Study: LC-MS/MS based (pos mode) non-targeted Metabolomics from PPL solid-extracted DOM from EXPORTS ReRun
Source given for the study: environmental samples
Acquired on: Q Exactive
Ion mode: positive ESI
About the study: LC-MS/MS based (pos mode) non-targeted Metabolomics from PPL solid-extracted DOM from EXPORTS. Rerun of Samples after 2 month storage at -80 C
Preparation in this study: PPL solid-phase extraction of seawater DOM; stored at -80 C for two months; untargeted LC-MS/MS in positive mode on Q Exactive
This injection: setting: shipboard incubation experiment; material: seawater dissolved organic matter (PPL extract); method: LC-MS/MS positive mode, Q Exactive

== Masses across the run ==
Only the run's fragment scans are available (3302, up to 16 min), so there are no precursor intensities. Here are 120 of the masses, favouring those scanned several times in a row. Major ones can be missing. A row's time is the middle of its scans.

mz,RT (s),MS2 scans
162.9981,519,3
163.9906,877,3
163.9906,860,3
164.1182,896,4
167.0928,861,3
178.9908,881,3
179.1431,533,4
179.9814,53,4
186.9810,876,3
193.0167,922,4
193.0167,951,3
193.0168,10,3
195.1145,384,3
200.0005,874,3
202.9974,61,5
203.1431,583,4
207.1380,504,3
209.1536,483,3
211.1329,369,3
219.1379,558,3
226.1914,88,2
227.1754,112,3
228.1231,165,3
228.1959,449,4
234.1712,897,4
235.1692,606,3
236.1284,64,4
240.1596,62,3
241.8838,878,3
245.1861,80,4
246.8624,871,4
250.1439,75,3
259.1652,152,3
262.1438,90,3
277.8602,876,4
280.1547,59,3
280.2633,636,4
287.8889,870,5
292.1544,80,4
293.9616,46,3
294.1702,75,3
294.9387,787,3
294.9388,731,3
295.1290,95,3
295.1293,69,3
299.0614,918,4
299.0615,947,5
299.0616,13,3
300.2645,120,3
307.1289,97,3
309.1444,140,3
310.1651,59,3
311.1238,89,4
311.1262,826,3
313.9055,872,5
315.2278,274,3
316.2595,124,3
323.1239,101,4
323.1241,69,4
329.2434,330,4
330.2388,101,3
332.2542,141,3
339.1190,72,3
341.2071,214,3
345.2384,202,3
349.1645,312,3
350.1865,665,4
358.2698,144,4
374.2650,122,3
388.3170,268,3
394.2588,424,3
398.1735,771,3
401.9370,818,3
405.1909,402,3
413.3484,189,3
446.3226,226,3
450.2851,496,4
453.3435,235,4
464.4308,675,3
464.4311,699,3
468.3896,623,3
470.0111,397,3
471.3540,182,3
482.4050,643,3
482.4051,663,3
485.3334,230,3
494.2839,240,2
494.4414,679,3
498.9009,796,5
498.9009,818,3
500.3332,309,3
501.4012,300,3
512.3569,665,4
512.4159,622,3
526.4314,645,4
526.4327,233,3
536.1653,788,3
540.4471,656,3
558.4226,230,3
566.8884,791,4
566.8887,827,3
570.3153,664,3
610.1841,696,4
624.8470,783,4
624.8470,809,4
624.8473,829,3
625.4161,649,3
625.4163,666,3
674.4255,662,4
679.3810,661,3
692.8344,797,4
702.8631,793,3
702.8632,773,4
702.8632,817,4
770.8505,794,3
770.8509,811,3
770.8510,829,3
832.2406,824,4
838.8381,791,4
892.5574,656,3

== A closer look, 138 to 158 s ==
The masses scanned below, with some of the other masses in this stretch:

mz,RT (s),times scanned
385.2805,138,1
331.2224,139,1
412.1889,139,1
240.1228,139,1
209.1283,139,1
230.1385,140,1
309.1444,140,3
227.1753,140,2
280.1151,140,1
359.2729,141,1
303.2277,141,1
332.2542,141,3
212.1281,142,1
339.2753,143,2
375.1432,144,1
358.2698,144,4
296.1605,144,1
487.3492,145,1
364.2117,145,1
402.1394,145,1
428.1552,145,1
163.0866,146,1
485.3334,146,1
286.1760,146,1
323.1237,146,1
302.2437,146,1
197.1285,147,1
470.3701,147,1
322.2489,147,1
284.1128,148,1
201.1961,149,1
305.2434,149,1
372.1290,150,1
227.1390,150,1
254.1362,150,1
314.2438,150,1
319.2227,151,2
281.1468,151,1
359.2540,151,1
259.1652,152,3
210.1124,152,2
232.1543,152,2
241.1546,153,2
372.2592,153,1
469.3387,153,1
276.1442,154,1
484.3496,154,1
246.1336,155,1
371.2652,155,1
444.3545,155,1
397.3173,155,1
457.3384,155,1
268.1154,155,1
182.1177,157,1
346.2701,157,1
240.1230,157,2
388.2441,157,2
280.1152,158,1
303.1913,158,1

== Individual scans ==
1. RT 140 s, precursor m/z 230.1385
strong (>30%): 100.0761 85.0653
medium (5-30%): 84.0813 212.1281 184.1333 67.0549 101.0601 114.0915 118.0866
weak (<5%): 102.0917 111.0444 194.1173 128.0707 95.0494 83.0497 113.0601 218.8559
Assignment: Ion formula C11H20NO4+; adduct and structure open.
Fragment ions:
  67.0549 = C5H7+
  84.0813 = C5H10N+
  85.0653 = C5H9O+
  100.0761 = C5H10NO+
  101.0601 = C5H9O2+
  102.0917 = C5H12NO+
  111.0444 = C6H7O2+
  114.0915 = C6H12NO+
  118.0866 = C5H12NO2+
  184.1333 = C10H18NO2+
  212.1281 = C11H18NO3+

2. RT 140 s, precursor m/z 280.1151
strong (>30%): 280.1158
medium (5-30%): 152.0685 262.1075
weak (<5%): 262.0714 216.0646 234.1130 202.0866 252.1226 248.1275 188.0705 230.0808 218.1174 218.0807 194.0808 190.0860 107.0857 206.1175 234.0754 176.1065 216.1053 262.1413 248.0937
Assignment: Ion formula C12H19NNaO5+; adduct and structure open. Another ion of the same compound would help confirm this.
Fragment ions:
  107.0857 = C8H11+
  152.0685 = C6H11NNaO2+
  176.1065 = C11H14NO+
  188.0705 = C11H10NO2+
  190.0860 = C11H12NO2+
  194.0808 = C10H12NO3+
  202.0866 = C12H12NO2+
  206.1175 = C12H16NO2+
  280.1158 = C12H19NNaO5+ (precursor)

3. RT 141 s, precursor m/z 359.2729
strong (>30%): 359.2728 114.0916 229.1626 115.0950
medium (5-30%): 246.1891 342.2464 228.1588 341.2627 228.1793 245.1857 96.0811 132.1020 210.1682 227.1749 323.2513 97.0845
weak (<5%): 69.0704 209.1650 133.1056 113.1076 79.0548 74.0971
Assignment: Ion formula probably C18H36N3O4+. The selected precursor is its M+1 isotope peak.

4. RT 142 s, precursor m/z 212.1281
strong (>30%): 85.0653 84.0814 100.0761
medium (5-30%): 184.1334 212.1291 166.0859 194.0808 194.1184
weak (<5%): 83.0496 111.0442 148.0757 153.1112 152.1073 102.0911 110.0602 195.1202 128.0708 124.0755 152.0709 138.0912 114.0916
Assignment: Ion formula C11H18NO3+; adduct and structure open.
Fragment ions:
  83.0496 = C5H7O+
  84.0814 = C5H10N+
  85.0653 = C5H9O+
  100.0761 = C5H10NO+
  111.0442 = C6H7O2+
  166.0859 = C9H12NO2+
  184.1334 = C10H18NO2+
  194.1184 = C11H16NO2+
  212.1291 = C11H18NO3+ (precursor)

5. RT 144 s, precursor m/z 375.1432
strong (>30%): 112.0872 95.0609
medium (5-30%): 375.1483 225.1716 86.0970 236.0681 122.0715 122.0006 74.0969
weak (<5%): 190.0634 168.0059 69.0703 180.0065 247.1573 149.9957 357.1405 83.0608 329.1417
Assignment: By mass alone: 122.0715 C6H8N3+, 112.0872 C5H10N3+, 95.0609 C5H7N2+, 86.0970 C5H12N+, 74.0969 C4H12N+. No confident formula. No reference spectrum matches.

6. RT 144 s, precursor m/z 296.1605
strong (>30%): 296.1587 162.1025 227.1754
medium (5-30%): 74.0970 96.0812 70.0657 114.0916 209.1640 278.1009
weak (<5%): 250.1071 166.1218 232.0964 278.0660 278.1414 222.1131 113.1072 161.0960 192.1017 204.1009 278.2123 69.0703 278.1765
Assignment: By mass alone: 162.1025 C9H12N3+, 114.0916 C6H12NO+, 113.1072 C6H13N2+, 96.0812 C6H10N+, 74.0970 C4H12N+, 70.0657 C4H8N+, 69.0703 C5H9+. No confident formula. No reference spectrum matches.

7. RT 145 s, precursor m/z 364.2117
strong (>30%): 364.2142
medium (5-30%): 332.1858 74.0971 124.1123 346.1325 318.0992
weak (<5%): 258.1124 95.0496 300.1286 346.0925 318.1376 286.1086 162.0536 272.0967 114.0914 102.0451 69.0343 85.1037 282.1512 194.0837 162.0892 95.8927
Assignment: Ion formula probably C20H30NO5+.
Fragment ions:
  69.0343 = C4H5O+
  74.0971 = C4H12N+
  95.0496 = C6H7O+
  114.0914 = C6H12NO+
  124.1123 = C8H14N+
  332.1858 = C19H26NO4+
  364.2142 = C20H30NO5+ (precursor)

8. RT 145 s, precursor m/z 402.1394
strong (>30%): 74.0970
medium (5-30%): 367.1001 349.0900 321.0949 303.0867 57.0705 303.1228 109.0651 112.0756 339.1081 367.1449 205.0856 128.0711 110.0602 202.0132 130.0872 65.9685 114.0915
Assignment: Ion formula probably C17H24NO10+. Another ion of the same compound would help confirm this.
Fragment ions:
  57.0705 = C4H9+
  109.0651 = C7H9O+
  205.0856 = C12H13O3+
  303.0867 = C16H15O6+
  339.1081 = C16H19O8+

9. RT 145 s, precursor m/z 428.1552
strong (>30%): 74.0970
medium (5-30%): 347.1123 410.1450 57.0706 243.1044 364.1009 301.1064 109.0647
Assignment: Mass differences fit H2O to 410.1450. By mass alone: 109.0647 C7H9O+, 74.0970 C4H12N+. No confident formula. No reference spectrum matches.

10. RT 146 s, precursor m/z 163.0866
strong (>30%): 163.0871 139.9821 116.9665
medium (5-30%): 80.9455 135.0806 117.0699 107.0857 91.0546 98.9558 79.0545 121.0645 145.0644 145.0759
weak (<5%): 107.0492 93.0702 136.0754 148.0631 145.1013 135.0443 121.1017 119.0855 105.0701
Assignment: Ion formula probably C9H11N2O+. May be an in-source fragment. Much of the strong signal is not assigned to this ion.

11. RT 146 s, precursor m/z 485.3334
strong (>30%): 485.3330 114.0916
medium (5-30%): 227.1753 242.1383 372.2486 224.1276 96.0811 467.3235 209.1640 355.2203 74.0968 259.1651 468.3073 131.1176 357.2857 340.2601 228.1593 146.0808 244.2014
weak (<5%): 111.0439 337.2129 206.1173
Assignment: Ion C24H45N4O6+, likely [M+H]+ of C24H44N4O6; structure open.
Fragment ions:
  74.0968 = C4H12N+
  96.0811 = C6H10N+
  111.0439 = C6H7O2+
  114.0916 = C6H12NO+
  131.1176 = C6H15N2O+
  146.0808 = C6H12NO3+
  206.1173 = C12H16NO2+
  224.1276 = C10H16N4O2+•
  227.1753 = C12H23N2O2+
  228.1593 = C12H22NO3+
  242.1383 = C10H18N4O3+•
  259.1651 = C12H23N2O4+
  337.2129 = C18H29N2O4+
  340.2601 = C18H34N3O3+
  467.3235 = C24H43N4O5+
  468.3073 = C24H42N3O6+
  485.3330 = C24H45N4O6+ (precursor)

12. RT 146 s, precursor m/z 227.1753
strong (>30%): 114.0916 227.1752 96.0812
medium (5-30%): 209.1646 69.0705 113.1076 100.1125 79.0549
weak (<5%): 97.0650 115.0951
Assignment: Ion formula C12H23N2O2+; adduct and structure open. May be an in-source fragment.
Fragment ions:
  69.0705 = C5H9+
  79.0549 = C6H7+
  96.0812 = C6H10N+
  100.1125 = C6H14N+
  113.1076 = C6H13N2+
  114.0916 = C6H12NO+
  209.1646 = C12H21N2O+
  227.1752 = C12H23N2O2+ (precursor)

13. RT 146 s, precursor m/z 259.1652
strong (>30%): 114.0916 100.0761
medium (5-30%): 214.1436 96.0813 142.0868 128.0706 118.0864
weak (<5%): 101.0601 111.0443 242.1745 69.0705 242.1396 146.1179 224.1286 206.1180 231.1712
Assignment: Ion C12H23N2O4+, likely [M+H]+ of C12H22N2O4; structure open.
Fragment ions:
  96.0813 = C6H10N+
  100.0761 = C5H10NO+
  101.0601 = C5H9O2+
  111.0443 = C6H7O2+
  114.0916 = C6H12NO+
  118.0864 = C5H12NO2+
  128.0706 = C6H10NO2+
  142.0868 = C7H12NO2+
  214.1436 = C11H20NO3+
Ranked candidates for C12H22N2O4 [M+H]+:
  0.11 NC(=O)CCCCC(=O)NCCCCCC(=O)O (in silico)
  0.89 other

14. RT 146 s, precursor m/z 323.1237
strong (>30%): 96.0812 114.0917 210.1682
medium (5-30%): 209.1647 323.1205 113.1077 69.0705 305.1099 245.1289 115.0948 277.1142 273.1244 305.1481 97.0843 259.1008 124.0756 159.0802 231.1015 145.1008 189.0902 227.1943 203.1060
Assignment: Ion formula probably C15H19N2O6+. This scan alone may not settle the call.
Fragment ions:
  69.0705 = C5H9+
  96.0812 = C6H10N+
  113.1077 = C6H13N2+
  114.0917 = C6H12NO+
  124.0756 = C7H10NO+
  145.1008 = C11H13+
  159.0802 = C11H11O+
  231.1015 = C14H15O3+
  245.1289 = C14H17N2O2+

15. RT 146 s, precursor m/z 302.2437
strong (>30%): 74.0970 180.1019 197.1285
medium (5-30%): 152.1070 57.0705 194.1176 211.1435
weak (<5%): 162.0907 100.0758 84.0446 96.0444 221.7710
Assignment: By mass alone: 152.1070 C9H14NO+, 74.0970 C4H12N+, 57.0705 C4H9+. Tentative formulas, best first: C15H32N3O3+ 0.26. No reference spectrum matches.

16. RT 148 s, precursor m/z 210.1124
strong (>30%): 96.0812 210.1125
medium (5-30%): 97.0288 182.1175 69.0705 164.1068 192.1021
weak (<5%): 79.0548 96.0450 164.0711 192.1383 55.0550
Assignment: Ion formula C11H16NO3+; adduct and structure open.
Fragment ions:
  69.0705 = C5H9+
  96.0812 = C6H10N+
  97.0288 = C5H5O2+
  164.1068 = C10H14NO+
  182.1175 = C10H16NO2+
  192.1021 = C11H14NO2+
  210.1125 = C11H16NO3+ (precursor)

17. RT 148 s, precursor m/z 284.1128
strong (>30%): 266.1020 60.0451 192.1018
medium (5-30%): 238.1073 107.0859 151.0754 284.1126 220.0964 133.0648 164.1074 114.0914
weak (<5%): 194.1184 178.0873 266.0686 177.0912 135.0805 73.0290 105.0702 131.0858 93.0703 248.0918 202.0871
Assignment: Ion C13H18NO6+, likely [M+H]+ of C13H17NO6; structure open.
Fragment ions:
  60.0451 = C2H6NO+
  107.0859 = C8H11+
  114.0914 = C6H12NO+
  133.0648 = C9H9O+
  151.0754 = C9H11O2+
  164.1074 = C10H14NO+
  177.0912 = C11H13O2+
  178.0873 = C10H12NO2+
  192.1018 = C11H14NO2+
  194.1184 = C11H16NO2+
  238.1073 = C12H16NO4+
  284.1126 = C13H18NO6+ (precursor)

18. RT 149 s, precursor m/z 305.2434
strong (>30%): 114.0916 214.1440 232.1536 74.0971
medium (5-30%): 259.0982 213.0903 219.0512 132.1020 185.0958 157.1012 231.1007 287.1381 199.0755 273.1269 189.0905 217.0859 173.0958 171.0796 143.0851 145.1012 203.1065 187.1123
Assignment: Ion formula probably C15H33N2O4+. This scan alone may not settle the call.

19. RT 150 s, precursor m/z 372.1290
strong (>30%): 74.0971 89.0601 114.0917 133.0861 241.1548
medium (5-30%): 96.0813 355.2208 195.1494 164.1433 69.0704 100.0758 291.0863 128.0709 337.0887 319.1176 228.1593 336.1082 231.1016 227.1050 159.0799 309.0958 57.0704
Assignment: Ion formula probably C16H22NO9+.
Fragment ions:
  57.0704 = C4H9+
  69.0704 = C5H9+
  74.0971 = C4H12N+
  89.0601 = C4H9O2+
  96.0813 = C6H10N+
  100.0758 = C5H10NO+
  114.0917 = C6H12NO+
  128.0709 = C6H10NO2+
  133.0861 = C6H13O3+
  159.0799 = C11H11O+
  164.1433 = C11H18N+
  231.1016 = C14H15O3+
  291.0863 = C15H15O6+
  336.1082 = C16H18NO7+

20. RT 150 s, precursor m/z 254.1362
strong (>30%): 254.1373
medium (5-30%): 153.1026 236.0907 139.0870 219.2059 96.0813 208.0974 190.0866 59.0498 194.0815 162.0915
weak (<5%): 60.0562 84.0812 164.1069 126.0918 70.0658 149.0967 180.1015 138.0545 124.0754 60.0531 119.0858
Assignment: Ion formula C11H21NNaO4+; adduct and structure open. Another ion of the same compound would help confirm this.

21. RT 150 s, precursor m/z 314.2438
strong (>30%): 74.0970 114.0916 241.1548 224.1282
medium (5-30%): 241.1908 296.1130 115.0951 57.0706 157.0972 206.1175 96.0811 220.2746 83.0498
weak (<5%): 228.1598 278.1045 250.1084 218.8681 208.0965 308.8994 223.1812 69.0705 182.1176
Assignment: Ion formula probably C16H32N3O3+.
Fragment ions:
  57.0706 = C4H9+
  74.0970 = C4H12N+
  83.0498 = C5H7O+
  96.0811 = C6H10N+
  114.0916 = C6H12NO+
  157.0972 = C7H13N2O2+
  228.1598 = C12H22NO3+
  241.1548 = C12H21N2O3+
  241.1908 = C13H25N2O2+

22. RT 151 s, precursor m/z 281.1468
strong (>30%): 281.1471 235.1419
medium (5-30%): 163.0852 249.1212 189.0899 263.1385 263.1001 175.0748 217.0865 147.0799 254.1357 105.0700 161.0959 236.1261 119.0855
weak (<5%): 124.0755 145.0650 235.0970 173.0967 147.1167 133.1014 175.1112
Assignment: Comes out with scan 13, and together they fit one molecule, C12H22N2O4, as [M+H]+ there and [M+Na]+ here. That would make the ion C12H22N2NaO4+.
Fragment ions:
  105.0700 = C8H9+
  119.0855 = C9H11+
  124.0755 = C7H10NO+
  133.1014 = C10H13+
  145.0650 = C10H9O+
  147.0799 = C10H11O+
  147.1167 = C11H15+
  161.0959 = C11H13O+
  163.0852 = C7H12N2NaO+
  189.0899 = C10H14NaO2+
  235.1419 = C11H20N2NaO2+
  236.1261 = C11H19NNaO3+
  249.1212 = C11H18N2NaO3+
  281.1471 = C12H22N2NaO4+ (precursor)

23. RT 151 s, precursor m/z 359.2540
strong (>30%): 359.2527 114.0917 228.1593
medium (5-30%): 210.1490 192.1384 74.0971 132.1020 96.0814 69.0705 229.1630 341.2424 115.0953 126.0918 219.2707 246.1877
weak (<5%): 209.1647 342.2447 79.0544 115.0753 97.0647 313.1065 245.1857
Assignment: By mass alone: 132.1020 C6H14NO2+, 126.0918 C7H12NO+, 114.0917 C6H12NO+, 96.0814 C6H10N+, 74.0971 C4H12N+, 69.0705 C5H9+. No confident formula. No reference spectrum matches.

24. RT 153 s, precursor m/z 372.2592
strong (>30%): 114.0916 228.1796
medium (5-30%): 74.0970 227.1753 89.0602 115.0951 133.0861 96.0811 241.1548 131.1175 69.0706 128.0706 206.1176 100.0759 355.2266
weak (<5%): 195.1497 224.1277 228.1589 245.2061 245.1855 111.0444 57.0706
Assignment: Ion formula C16H38NO8+; adduct and structure open. This scan alone may not settle the call.
Fragment ions:
  69.0706 = C5H9+
  89.0602 = C4H9O2+
  133.0861 = C6H13O3+

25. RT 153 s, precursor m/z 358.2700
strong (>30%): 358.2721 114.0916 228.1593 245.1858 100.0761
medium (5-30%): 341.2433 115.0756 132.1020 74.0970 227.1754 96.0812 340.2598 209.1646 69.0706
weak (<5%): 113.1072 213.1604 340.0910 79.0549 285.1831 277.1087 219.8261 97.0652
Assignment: Tentatively 6-[6-(6-aminohexanoylamino)hexanoylamino]hexanoic acid, NCCCCCC(=O)NCCCCCC(=O)NCCCCCC(=O)O (C18H35N3O4, [M+H]+).
Fragment ions:
  69.0706 = C5H9+
  74.0970 = C4H12N+
  79.0549 = C6H7+
  96.0812 = C6H10N+
  100.0761 = C5H10NO+
  113.1072 = C6H13N2+
  114.0916 = C6H12NO+
  115.0756 = C6H11O2+
  132.1020 = C6H14NO2+
  209.1646 = C12H21N2O+
  213.1604 = C11H21N2O2+
  227.1754 = C12H23N2O2+
  228.1593 = C12H22NO3+
  245.1858 = C12H25N2O3+
  340.2598 = C18H34N3O3+
  358.2721 = C18H36N3O4+ (precursor)
Ranked candidates for C18H35N3O4 [M+H]+:
  0.69 6-[6-(6-aminohexanoylamino)hexanoylamino]hexanoic acid, NCCCCCC(=O)NCCCCCC(=O)NCCCCCC(=O)O
  0.31 other

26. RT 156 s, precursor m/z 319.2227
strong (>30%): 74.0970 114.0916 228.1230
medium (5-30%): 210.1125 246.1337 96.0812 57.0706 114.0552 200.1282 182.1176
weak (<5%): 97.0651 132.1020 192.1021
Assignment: Ion C15H31N2O5+, likely [M+NH4]+ of C15H27NO5; structure open.
Fragment ions:
  57.0706 = C4H9+
  74.0970 = C4H12N+
  96.0812 = C6H10N+
  114.0552 = C5H8NO2+
  114.0916 = C6H12NO+
  200.1282 = C10H18NO3+
  246.1337 = C11H20NO5+

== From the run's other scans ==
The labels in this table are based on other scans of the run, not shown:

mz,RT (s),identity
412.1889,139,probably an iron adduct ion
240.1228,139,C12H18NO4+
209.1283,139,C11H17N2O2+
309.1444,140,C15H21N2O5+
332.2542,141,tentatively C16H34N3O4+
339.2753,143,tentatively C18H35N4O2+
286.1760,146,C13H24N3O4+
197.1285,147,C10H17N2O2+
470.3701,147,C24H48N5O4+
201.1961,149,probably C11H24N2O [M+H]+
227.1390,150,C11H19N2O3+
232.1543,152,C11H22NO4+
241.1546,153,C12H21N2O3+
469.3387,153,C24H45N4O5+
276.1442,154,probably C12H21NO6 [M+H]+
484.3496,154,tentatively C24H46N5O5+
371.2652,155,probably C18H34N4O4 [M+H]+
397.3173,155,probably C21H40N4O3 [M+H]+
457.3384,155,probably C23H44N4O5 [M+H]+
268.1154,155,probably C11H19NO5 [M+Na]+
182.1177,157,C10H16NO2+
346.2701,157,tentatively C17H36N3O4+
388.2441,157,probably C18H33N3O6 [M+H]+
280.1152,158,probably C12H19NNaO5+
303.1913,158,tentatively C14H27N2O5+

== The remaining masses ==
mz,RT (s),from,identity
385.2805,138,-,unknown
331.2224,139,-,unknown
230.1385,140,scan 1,C11H20NO4+
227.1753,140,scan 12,C12H23N2O2+
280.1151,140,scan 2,probably C12H19NNaO5+
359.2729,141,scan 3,perhaps an isotope peak of C18H36N3O4+
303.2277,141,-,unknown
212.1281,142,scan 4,C11H18NO3+
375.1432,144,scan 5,unknown
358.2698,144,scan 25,"tentatively 6-[6-(6-aminohexanoylamino)hexanoylamino]hexanoic acid, C18H35N3O4 [M+H]+, usually a lab contaminant"
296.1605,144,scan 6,unknown
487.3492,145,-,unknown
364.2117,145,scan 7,tentatively C20H30NO5+
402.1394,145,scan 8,tentatively C17H24NO10+
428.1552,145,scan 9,unknown
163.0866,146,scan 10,tentatively C9H11N2O+ (the spectrum may be mixed)
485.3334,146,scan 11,probably C24H44N4O6 [M+H]+
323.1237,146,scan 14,tentatively C15H19N2O6+
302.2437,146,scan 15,unknown
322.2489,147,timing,"probably [M+H-2H2O]+ of the molecule that gives 358.2698 (C18H35N3O4), usually a lab contaminant"
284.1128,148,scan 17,probably C13H17NO6 [M+H]+
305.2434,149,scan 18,tentatively C15H33N2O4+
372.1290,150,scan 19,tentatively C16H22NO9+
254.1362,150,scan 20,probably C11H21NNaO4+
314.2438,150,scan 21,tentatively C16H32N3O3+
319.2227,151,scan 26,probably C15H27NO5 [M+NH4]+
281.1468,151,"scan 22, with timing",probably [M+Na]+ of the molecule that gives 259.1652 (C12H22N2O4)
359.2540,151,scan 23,unknown
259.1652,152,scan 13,probably C12H22N2O4 [M+H]+
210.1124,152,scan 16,C11H16NO3+
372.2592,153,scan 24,probably C16H38NO8+
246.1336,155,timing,probably [M+H]+ of the molecule that gives 268.1154 (C11H19NO5)
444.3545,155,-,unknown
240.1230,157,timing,probably [M+H-2H2O]+ of the molecule that gives 276.1442 (C12H21NO6)

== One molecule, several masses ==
- At 144 s, 2 masses probably come from one molecule, tentatively 6-[6-(6-aminohexanoylamino)hexanoylamino]hexanoic acid (C18H35N3O4), usually a lab contaminant: 358.2698 [M+H]+ and 322.2489 [M+H-2H2O]+.
- At 152 s, 2 masses probably come from one molecule, C12H22N2O4: 259.1652 [M+H]+ and 281.1468 [M+Na]+.
- At 154 s, 2 masses probably come from one molecule, C12H21NO6: 276.1442 [M+H]+ and 240.1230 [M+H-2H2O]+.
- At 155 s, 2 masses probably come from one molecule, C11H19NO5: 268.1154 [M+Na]+ and 246.1336 [M+H]+.